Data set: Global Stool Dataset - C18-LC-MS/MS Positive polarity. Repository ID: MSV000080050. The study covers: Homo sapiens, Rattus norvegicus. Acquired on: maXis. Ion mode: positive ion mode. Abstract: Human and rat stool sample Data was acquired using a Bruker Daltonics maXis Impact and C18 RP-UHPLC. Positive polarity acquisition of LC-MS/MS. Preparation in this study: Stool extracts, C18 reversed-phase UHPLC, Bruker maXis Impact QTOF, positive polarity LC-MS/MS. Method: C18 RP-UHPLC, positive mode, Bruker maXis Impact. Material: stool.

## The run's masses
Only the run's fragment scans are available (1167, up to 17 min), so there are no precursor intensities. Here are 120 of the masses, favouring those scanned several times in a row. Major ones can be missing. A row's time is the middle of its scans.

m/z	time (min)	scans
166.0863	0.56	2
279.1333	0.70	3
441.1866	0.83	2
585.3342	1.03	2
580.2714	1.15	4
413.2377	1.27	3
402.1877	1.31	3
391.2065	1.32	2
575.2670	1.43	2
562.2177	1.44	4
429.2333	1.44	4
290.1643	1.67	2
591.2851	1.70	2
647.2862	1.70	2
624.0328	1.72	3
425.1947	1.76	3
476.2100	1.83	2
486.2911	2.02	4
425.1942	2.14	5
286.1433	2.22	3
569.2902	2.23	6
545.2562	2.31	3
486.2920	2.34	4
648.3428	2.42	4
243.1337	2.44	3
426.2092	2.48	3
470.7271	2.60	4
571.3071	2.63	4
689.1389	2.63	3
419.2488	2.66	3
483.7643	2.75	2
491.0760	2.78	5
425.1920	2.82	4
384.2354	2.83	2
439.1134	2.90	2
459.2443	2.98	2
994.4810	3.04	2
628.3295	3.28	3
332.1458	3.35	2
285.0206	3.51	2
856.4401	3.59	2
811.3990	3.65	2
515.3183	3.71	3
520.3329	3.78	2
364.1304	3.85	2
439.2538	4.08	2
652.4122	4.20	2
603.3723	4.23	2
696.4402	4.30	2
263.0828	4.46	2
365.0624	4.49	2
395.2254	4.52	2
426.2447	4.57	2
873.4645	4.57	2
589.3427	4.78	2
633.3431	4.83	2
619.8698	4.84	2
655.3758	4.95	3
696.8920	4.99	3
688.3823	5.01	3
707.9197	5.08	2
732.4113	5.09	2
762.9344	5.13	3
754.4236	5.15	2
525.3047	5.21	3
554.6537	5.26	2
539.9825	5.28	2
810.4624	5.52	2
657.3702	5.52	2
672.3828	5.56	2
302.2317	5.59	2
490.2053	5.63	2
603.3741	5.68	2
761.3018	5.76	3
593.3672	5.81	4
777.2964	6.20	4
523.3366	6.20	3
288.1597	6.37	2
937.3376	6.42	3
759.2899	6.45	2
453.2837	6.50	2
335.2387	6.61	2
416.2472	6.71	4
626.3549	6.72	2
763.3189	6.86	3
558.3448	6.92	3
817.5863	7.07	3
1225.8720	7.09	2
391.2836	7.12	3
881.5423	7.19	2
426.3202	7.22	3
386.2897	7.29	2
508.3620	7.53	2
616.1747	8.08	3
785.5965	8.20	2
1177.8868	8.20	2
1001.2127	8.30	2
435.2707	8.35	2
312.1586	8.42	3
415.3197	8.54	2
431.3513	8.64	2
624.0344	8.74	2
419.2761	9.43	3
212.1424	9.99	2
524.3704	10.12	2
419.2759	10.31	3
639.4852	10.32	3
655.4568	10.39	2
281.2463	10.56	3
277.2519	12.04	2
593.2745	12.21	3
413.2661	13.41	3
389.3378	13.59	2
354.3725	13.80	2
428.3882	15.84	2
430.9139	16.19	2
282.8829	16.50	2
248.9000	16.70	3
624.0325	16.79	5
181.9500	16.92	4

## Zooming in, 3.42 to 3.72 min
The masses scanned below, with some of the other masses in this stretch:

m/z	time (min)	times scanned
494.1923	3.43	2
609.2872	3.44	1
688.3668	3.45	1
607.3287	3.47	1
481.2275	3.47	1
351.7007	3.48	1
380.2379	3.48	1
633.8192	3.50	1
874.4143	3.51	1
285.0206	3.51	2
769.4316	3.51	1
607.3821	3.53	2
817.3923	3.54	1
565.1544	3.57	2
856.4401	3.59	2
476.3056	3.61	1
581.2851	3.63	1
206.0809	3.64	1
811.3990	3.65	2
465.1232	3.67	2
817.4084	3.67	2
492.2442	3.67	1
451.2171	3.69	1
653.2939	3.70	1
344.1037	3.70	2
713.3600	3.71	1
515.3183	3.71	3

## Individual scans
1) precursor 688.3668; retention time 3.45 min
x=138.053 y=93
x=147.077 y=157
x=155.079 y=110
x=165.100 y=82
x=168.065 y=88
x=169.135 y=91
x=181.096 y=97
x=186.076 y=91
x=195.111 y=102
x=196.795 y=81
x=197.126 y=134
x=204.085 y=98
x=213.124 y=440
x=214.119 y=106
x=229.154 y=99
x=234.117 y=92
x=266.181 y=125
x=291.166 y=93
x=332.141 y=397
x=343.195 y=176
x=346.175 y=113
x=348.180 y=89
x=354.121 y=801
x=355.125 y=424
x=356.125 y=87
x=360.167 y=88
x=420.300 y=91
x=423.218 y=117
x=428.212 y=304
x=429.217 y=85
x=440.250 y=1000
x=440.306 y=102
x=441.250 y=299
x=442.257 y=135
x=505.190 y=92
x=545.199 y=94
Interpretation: No confident formula. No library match.

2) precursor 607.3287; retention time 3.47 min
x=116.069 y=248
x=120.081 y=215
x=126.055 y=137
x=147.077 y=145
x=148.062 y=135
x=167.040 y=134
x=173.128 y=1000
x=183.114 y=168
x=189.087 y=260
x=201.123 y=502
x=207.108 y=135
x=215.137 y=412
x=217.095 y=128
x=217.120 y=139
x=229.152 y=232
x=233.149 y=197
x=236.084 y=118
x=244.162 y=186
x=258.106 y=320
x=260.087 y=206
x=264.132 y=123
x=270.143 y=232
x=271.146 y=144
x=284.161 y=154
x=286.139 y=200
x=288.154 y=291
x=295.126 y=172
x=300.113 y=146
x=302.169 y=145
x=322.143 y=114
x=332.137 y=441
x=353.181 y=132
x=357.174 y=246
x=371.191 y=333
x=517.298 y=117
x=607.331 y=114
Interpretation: Ion C25H47N6O11+, likely [M+H]+ of C25H46N6O11; structure open. A better scan would help confirm this. Confidence 0.88.
Annotated peaks: 607.331: C25H47N6O11+ (precursor); 517.298: C22H41N6O8+; 322.143: C20H20NO3+; 288.154: C12H22N3O5+; 286.139: C12H20N3O5+; 284.161: C13H22N3O4+; 271.146: C21H19+; 270.143: C12H20N3O4+; 260.087: C9H14N3O6+; 236.084: C16H12O2+•; 233.149: C10H21N2O4+; 217.120: C10H13N6+; 217.095: C10H11N5O+•; 207.108: C6H15N4O4+; 201.123: C9H17N2O3+; 173.128: C8H17N2O2+; 148.062: C6H6N5+; 126.055: C6H8NO2+; 120.081: C8H10N+

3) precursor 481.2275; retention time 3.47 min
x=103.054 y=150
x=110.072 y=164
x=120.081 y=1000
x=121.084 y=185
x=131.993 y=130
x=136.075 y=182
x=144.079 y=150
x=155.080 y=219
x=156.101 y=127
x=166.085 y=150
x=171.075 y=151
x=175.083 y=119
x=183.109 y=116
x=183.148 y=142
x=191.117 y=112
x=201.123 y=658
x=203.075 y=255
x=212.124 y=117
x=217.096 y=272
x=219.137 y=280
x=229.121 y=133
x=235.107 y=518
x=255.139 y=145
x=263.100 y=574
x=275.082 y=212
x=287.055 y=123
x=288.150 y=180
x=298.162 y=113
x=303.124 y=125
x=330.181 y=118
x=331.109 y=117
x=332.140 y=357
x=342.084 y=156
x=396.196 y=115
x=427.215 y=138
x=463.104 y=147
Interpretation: Ion C22H33N4O8+, likely [M+H]+ of C22H32N4O8; structure open. A better scan would help confirm this. Confidence 0.88.
Annotated peaks: 332.140: C20H18N3O2+; 330.181: C18H24N3O3+; 303.124: C17H19O5+; 288.150: C19H18N3+; 255.139: C17H19O2+; 235.107: C12H15N2O3+; 229.121: C15H17O2+; 219.137: C14H19O2+; 217.096: C12H13N2O2+; 212.124: C6H18N3O5+; 201.123: C9H17N2O3+; 191.117: C11H15N2O+; 175.083: C5H11N4O3+; 171.075: C7H11N2O3+; 166.085: C9H12NO2+; 156.101: C8H14NO2+; 136.075: C8H10NO+; 131.993: C3H2NO5+; 120.081: C8H10N+; 110.072: C5H8N3+; 103.054: C8H7+
Chance of each structure for C22H32N4O8 [M+H]+: CCC(C)C(NC(=O)C(CO)NC(=O)C(Cc1ccccc1)NC(=O)C(N)CC(=O)O)C(=O)O: 0.06; CC(C)CC(NC(=O)C(CC(=O)O)NC(=O)C(N)Cc1ccccc1)C(=O)NC(CO)C(=O)O (in silico): 0.04; none of these: 0.90

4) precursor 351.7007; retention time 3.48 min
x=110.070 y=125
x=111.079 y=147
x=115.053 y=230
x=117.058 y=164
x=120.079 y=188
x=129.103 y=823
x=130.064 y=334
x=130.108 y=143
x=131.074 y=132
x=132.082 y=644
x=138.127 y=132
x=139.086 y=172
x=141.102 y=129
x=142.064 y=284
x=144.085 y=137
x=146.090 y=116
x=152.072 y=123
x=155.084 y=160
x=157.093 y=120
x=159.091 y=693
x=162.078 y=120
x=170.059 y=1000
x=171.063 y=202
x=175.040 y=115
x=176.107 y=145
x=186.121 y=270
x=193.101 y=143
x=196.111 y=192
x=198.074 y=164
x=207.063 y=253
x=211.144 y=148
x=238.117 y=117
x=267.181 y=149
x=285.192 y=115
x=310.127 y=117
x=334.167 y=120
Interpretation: Small ions: 142.064 C10H8N+, 138.127 C9H16N+, 129.103 C6H13N2O+. No confident formula. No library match.

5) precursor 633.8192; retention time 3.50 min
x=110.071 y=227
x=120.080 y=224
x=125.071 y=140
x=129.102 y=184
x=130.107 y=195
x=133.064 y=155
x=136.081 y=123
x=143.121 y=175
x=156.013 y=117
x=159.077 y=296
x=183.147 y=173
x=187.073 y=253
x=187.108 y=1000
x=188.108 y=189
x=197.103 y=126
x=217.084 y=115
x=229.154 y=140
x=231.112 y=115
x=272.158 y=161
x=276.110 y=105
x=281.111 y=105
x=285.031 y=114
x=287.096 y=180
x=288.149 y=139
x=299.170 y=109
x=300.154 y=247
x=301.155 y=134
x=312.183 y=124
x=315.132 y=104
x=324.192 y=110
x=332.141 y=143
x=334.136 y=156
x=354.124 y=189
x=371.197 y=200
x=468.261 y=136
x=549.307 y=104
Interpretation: Small ions: 129.102 C6H13N2O+, 125.071 C6H9N2O+, 120.080 C8H10N+, 110.071 C5H8N3+. Commonly read as 120.080 (phenylalanine immonium), 110.071 (histidine immonium), though other structures fit. No confident formula. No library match.

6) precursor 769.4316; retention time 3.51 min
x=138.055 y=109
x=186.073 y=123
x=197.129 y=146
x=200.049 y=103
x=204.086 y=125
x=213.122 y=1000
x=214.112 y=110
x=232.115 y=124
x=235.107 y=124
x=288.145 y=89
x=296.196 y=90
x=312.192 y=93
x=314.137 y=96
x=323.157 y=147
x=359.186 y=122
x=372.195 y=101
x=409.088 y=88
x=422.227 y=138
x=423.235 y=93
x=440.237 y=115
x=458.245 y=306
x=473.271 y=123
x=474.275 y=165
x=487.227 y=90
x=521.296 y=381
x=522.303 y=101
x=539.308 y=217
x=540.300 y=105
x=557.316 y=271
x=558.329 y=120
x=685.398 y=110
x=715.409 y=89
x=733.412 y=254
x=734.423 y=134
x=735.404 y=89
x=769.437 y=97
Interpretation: Tentative composition C34H62N6NaO12+. This ion alone may not settle the call. Confidence 0.67.
Annotated peaks: 769.437: C34H62N6NaO12+ (precursor); 296.196: C15H26N3O3+; 235.107: C12H15N2O3+; 186.073: C6H13NNaO4+; 138.055: C7H8NO2+

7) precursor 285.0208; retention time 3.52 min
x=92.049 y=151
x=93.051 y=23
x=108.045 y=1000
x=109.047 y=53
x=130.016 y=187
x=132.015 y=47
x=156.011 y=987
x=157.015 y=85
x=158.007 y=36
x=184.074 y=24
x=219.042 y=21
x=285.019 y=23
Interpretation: Sulfachloropyridazine, Nc1ccc(S(=O)(=O)Nc2ccc(Cl)nn2)cc1; C10H9ClN4O2S, [M+H]+. No standard was run. Confidence 0.90.
Annotated peaks: 285.019: C10H10ClN4O2S+ (precursor); 156.011: C6H6NO2S+ (*S(=O)(=O)c1ccc(N)cc1); 130.016: C4H5ClN3+ (*Nc1ccc(Cl)nn1); 108.045: C6H6NO+; 92.049: C6H6N+ (*c1ccc(N)cc1)
Chance of each structure for C10H9ClN4O2S [M+H]+: Sulfachloropyridazine, Nc1ccc(S(=O)(=O)Nc2ccc(Cl)nn2)cc1: 0.90; Sulfaclozine, Nc1ccc(S(=O)(=O)Nc2cncc(Cl)n2)cc1: 0.04; none of these: 0.06

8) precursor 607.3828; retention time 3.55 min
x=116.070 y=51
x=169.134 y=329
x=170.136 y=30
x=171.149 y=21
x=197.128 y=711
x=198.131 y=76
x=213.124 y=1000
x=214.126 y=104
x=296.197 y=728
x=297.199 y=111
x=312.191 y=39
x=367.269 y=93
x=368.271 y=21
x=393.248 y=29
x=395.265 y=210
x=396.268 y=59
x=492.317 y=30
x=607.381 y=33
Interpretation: [M+H]+ of C30H50N6O7; a weak lead is CC(C)C(NC(=O)C1CCCN1)C(=O)NC(C(=O)NC(C(=O)N1CCCC1C(=O)N1CCCC1C(=O)O)C(C)C)C(C)C or something close to it. Confidence 0.65.
Annotated peaks: 607.381: C30H51N6O7+ (precursor); 395.265: C20H35N4O4+; 296.197: C15H26N3O3+; 213.124: C10H17N2O3+; 197.128: C10H17N2O2+; 169.134: C9H17N2O+; 116.070: C5H10NO2+

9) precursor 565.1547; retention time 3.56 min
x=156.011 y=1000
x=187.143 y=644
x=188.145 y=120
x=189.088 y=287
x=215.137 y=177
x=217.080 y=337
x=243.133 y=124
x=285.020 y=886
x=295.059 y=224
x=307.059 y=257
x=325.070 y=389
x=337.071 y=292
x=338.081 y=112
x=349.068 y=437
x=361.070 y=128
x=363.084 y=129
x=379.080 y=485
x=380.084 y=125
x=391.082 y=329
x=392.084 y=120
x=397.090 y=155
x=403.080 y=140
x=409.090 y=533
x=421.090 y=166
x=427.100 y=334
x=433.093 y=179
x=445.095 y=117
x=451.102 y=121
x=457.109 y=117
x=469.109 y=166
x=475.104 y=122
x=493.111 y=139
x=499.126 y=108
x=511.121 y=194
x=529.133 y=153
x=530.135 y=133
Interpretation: The ion is C26H29O14+. Some main peaks are unassigned, so the spectrum may be mixed.

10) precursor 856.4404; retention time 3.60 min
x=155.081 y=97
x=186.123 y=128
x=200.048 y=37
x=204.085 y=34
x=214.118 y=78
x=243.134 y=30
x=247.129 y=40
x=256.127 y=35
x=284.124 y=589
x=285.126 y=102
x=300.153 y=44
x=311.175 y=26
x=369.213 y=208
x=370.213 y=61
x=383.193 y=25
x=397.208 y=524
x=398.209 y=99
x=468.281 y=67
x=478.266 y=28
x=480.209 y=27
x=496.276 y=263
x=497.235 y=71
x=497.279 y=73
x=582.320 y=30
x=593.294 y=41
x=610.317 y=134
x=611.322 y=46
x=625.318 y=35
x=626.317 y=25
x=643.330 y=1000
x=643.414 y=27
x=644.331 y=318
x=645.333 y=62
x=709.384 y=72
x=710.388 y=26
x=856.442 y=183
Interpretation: Ion C37H62N9O14+, likely [M+H]+ of C37H61N9O14; structure open. Confidence 0.85. Likely class: Carboxylic acids and derivatives.
Annotated peaks: 856.442: C37H62N9O14+ (precursor); 214.118: C9H16N3O3+; 186.123: C8H16N3O2+; 155.081: C7H11N2O2+
Chance of each structure for C37H61N9O14 [M+H]+: CCC(C)C(NC(=O)C(CCC(=O)O)NC(=O)CNC(=O)C1CCCN1C(=O)C(NC(=O)C(N)CC(N)=O)C(C)C)C(=O)NC(C(=O)NC(CCC(=O)O)C(=O)O)C(C)C (in silico): 0.07; CC(C)CC(NC(=O)C(CCC(=O)O)NC(=O)CNC(=O)C1CCCN1C(=O)C(NC(=O)C(N)CC(N)=O)C(C)C)C(=O)NC(C(=O)NC(CCC(=O)O)C(=O)O)C(C)C (in silico): 0.04; none of these: 0.89

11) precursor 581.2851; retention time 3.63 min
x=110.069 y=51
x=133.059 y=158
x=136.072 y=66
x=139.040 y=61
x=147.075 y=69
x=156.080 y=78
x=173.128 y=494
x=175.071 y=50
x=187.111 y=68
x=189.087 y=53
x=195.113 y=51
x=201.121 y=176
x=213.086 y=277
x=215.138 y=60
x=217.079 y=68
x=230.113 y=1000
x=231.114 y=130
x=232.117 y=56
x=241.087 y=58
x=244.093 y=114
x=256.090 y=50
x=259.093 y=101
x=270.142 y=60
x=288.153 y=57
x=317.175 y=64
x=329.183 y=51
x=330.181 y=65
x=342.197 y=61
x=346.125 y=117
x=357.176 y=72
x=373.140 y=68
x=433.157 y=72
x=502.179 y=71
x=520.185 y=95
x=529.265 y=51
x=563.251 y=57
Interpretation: Small ions: 156.080 C11H10N+, 147.075 C5H11N2O3+. No confident formula. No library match.

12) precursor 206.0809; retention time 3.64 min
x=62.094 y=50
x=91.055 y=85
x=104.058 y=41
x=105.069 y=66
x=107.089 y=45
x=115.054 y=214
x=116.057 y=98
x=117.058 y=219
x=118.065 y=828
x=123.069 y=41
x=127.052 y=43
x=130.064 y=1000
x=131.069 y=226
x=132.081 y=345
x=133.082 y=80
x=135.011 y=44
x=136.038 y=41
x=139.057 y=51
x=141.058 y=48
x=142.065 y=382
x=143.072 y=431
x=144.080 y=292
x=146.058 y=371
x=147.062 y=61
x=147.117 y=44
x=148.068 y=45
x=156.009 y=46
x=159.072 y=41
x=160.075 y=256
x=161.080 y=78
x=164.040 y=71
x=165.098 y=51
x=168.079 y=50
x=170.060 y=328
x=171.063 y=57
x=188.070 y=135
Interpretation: Likely Indolelactic acid, O=C(O)C(O)Cc1c[nH]c2ccccc12 (C11H11NO3, [M+H]+). Confidence 0.88.
Annotated peaks: 188.070: C11H10NO2+; 170.060: C11H8NO+; 160.075: C10H10NO+; 144.080: C10H10N+; 142.065: C10H8N+; 136.038: C7H6NO2+; 132.081: C9H10N+ (*Cc1c[nH]c2ccccc12); 130.064: C9H8N+ indolylmethyl (quinolinium); 118.065: C8H8N+ (*c1c[nH]c2ccccc12); 115.054: C9H7+; 105.069: C8H9+
Chance of each structure for C11H11NO3 [M+H]+: Indolelactic acid, O=C(O)C(O)Cc1c[nH]c2ccccc12: 0.88; none of these: 0.12

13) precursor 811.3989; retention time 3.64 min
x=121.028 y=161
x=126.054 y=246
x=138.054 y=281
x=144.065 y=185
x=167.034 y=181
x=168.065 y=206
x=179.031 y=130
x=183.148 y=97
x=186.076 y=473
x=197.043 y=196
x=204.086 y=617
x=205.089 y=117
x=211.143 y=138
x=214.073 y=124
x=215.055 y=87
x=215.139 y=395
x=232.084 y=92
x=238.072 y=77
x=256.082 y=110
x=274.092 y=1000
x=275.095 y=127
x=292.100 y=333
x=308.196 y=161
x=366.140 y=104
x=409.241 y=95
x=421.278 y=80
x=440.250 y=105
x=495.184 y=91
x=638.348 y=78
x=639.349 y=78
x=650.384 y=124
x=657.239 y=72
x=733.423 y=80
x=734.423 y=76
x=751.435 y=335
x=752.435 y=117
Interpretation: Small ions: 144.065 C6H10NO3+. No confident formula. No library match.

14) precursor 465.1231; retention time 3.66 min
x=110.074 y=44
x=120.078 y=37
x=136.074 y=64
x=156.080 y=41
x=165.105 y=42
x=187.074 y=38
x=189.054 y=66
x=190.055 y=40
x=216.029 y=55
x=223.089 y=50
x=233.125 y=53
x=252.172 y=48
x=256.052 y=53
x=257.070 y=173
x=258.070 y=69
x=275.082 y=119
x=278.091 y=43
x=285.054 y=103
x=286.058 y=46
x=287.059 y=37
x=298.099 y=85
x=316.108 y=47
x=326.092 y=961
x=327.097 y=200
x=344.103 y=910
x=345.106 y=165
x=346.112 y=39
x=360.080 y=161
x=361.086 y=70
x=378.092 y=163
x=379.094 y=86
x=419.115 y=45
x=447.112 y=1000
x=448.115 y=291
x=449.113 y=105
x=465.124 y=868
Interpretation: Mass differences fit H2O to 447.112. No confident formula. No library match.

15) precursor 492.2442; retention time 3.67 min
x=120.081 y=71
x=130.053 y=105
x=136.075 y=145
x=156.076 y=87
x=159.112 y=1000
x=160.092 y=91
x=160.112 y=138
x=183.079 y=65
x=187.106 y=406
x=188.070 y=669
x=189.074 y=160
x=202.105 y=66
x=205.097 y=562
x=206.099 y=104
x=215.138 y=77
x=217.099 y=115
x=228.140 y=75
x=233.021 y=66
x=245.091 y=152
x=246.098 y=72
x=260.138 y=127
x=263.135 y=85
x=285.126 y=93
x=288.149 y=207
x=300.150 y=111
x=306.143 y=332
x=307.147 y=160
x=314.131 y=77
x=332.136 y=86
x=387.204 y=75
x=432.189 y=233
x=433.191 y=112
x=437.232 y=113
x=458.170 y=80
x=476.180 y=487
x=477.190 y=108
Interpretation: Ion C23H34N5O7+, likely [M+H]+ of C23H33N5O7; structure open. Confidence 0.91.
Annotated peaks: 306.143: C15H20N3O4+; 263.135: C9H19N4O5+; 260.138: C14H18N3O2+; 246.098: C11H12N5O2+; 245.091: C13H13N2O3+; 215.138: C10H19N2O3+; 205.097: C11H13N2O2+; 188.070: C11H10NO2+; 183.079: C13H11O+; 160.112: C11H14N+; 159.112: C7H15N2O2+; 156.076: C6H10N3O2+; 136.075: C8H10NO+; 130.053: C8H6N2+•; 120.081: C8H10N+
Chance of each structure for C23H33N5O7 [M+H]+: CC(C)C(NC(=O)C(N)CO)C(=O)NC(C(=O)NC(Cc1c[nH]c2ccccc12)C(=O)O)C(C)O (in silico): 0.21; none of these: 0.79

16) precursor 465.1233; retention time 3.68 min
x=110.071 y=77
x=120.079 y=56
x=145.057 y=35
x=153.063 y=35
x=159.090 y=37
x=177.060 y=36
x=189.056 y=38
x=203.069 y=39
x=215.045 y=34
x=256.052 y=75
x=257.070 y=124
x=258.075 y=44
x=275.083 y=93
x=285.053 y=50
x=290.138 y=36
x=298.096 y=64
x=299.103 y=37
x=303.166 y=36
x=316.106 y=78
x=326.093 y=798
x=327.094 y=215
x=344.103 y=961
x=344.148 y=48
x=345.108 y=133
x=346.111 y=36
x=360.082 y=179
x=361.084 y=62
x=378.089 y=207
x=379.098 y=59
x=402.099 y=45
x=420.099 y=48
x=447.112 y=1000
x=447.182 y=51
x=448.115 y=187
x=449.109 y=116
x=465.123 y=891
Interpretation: Mass differences fit H2O to 447.112. No confident formula. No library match.

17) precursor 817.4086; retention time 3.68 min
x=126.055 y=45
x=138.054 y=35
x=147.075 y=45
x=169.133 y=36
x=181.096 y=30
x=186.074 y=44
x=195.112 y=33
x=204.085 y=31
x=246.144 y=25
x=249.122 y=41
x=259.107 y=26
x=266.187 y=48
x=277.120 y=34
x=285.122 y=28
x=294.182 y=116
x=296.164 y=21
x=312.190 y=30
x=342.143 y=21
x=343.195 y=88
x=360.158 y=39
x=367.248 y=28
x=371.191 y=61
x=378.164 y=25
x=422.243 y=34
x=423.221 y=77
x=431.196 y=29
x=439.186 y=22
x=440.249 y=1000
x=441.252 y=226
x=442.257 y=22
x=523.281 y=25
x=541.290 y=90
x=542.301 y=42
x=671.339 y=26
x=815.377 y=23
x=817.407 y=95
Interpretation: Tentative composition C38H57N8O12+. Confidence 0.69.
Annotated peaks: 817.407: C38H57N8O12+ (precursor); 266.187: C14H24N3O2+; 147.075: C5H11N2O3+; 126.055: C6H8NO2+
Chance of each structure for C38H56N8O12 [M+H]+: CC(C)C(NC(=O)C1CCCN1C(=O)C1CCCN1C(=O)C(NC(=O)C(Cc1ccccc1)NC(=O)C(N)CCC(=O)O)C(C)O)C(=O)NC(CCC(N)=O)C(=O)O (in silico): 0.15; none of these: 0.85

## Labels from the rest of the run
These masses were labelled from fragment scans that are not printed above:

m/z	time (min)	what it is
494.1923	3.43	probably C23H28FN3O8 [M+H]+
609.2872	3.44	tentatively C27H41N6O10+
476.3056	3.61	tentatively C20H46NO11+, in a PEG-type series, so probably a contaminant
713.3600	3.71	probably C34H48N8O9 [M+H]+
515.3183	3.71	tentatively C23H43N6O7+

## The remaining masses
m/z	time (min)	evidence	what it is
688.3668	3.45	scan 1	unknown
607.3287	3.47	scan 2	probably C25H46N6O11 [M+H]+
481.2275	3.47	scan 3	probably C22H32N4O8 [M+H]+
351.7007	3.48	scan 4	unknown
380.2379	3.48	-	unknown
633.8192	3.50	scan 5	unknown
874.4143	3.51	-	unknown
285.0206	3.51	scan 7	Sulfachloropyridazine, C10H9ClN4O2S [M+H]+, often an added standard
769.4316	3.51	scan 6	tentatively C34H62N6NaO12+
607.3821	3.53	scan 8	tentatively CC(C)C(NC(=O)C1CCCN1)C(=O)NC(C(=O)NC(C(=O)N1CCCC1C(=O)N1CCCC1C(=O)O)C(C)C)C(C)C or an isomer, C30H50N6O7 [M+H]+
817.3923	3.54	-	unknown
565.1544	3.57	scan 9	probably C26H29O14+ (the spectrum may be mixed)
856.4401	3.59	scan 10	probably C37H61N9O14 [M+H]+
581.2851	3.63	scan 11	unknown
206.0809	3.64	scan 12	likely Indolelactic acid, C11H11NO3 [M+H]+
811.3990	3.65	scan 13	unknown
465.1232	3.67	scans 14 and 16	unknown
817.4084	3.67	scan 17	tentatively C38H57N8O12+
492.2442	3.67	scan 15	probably C23H33N5O7 [M+H]+
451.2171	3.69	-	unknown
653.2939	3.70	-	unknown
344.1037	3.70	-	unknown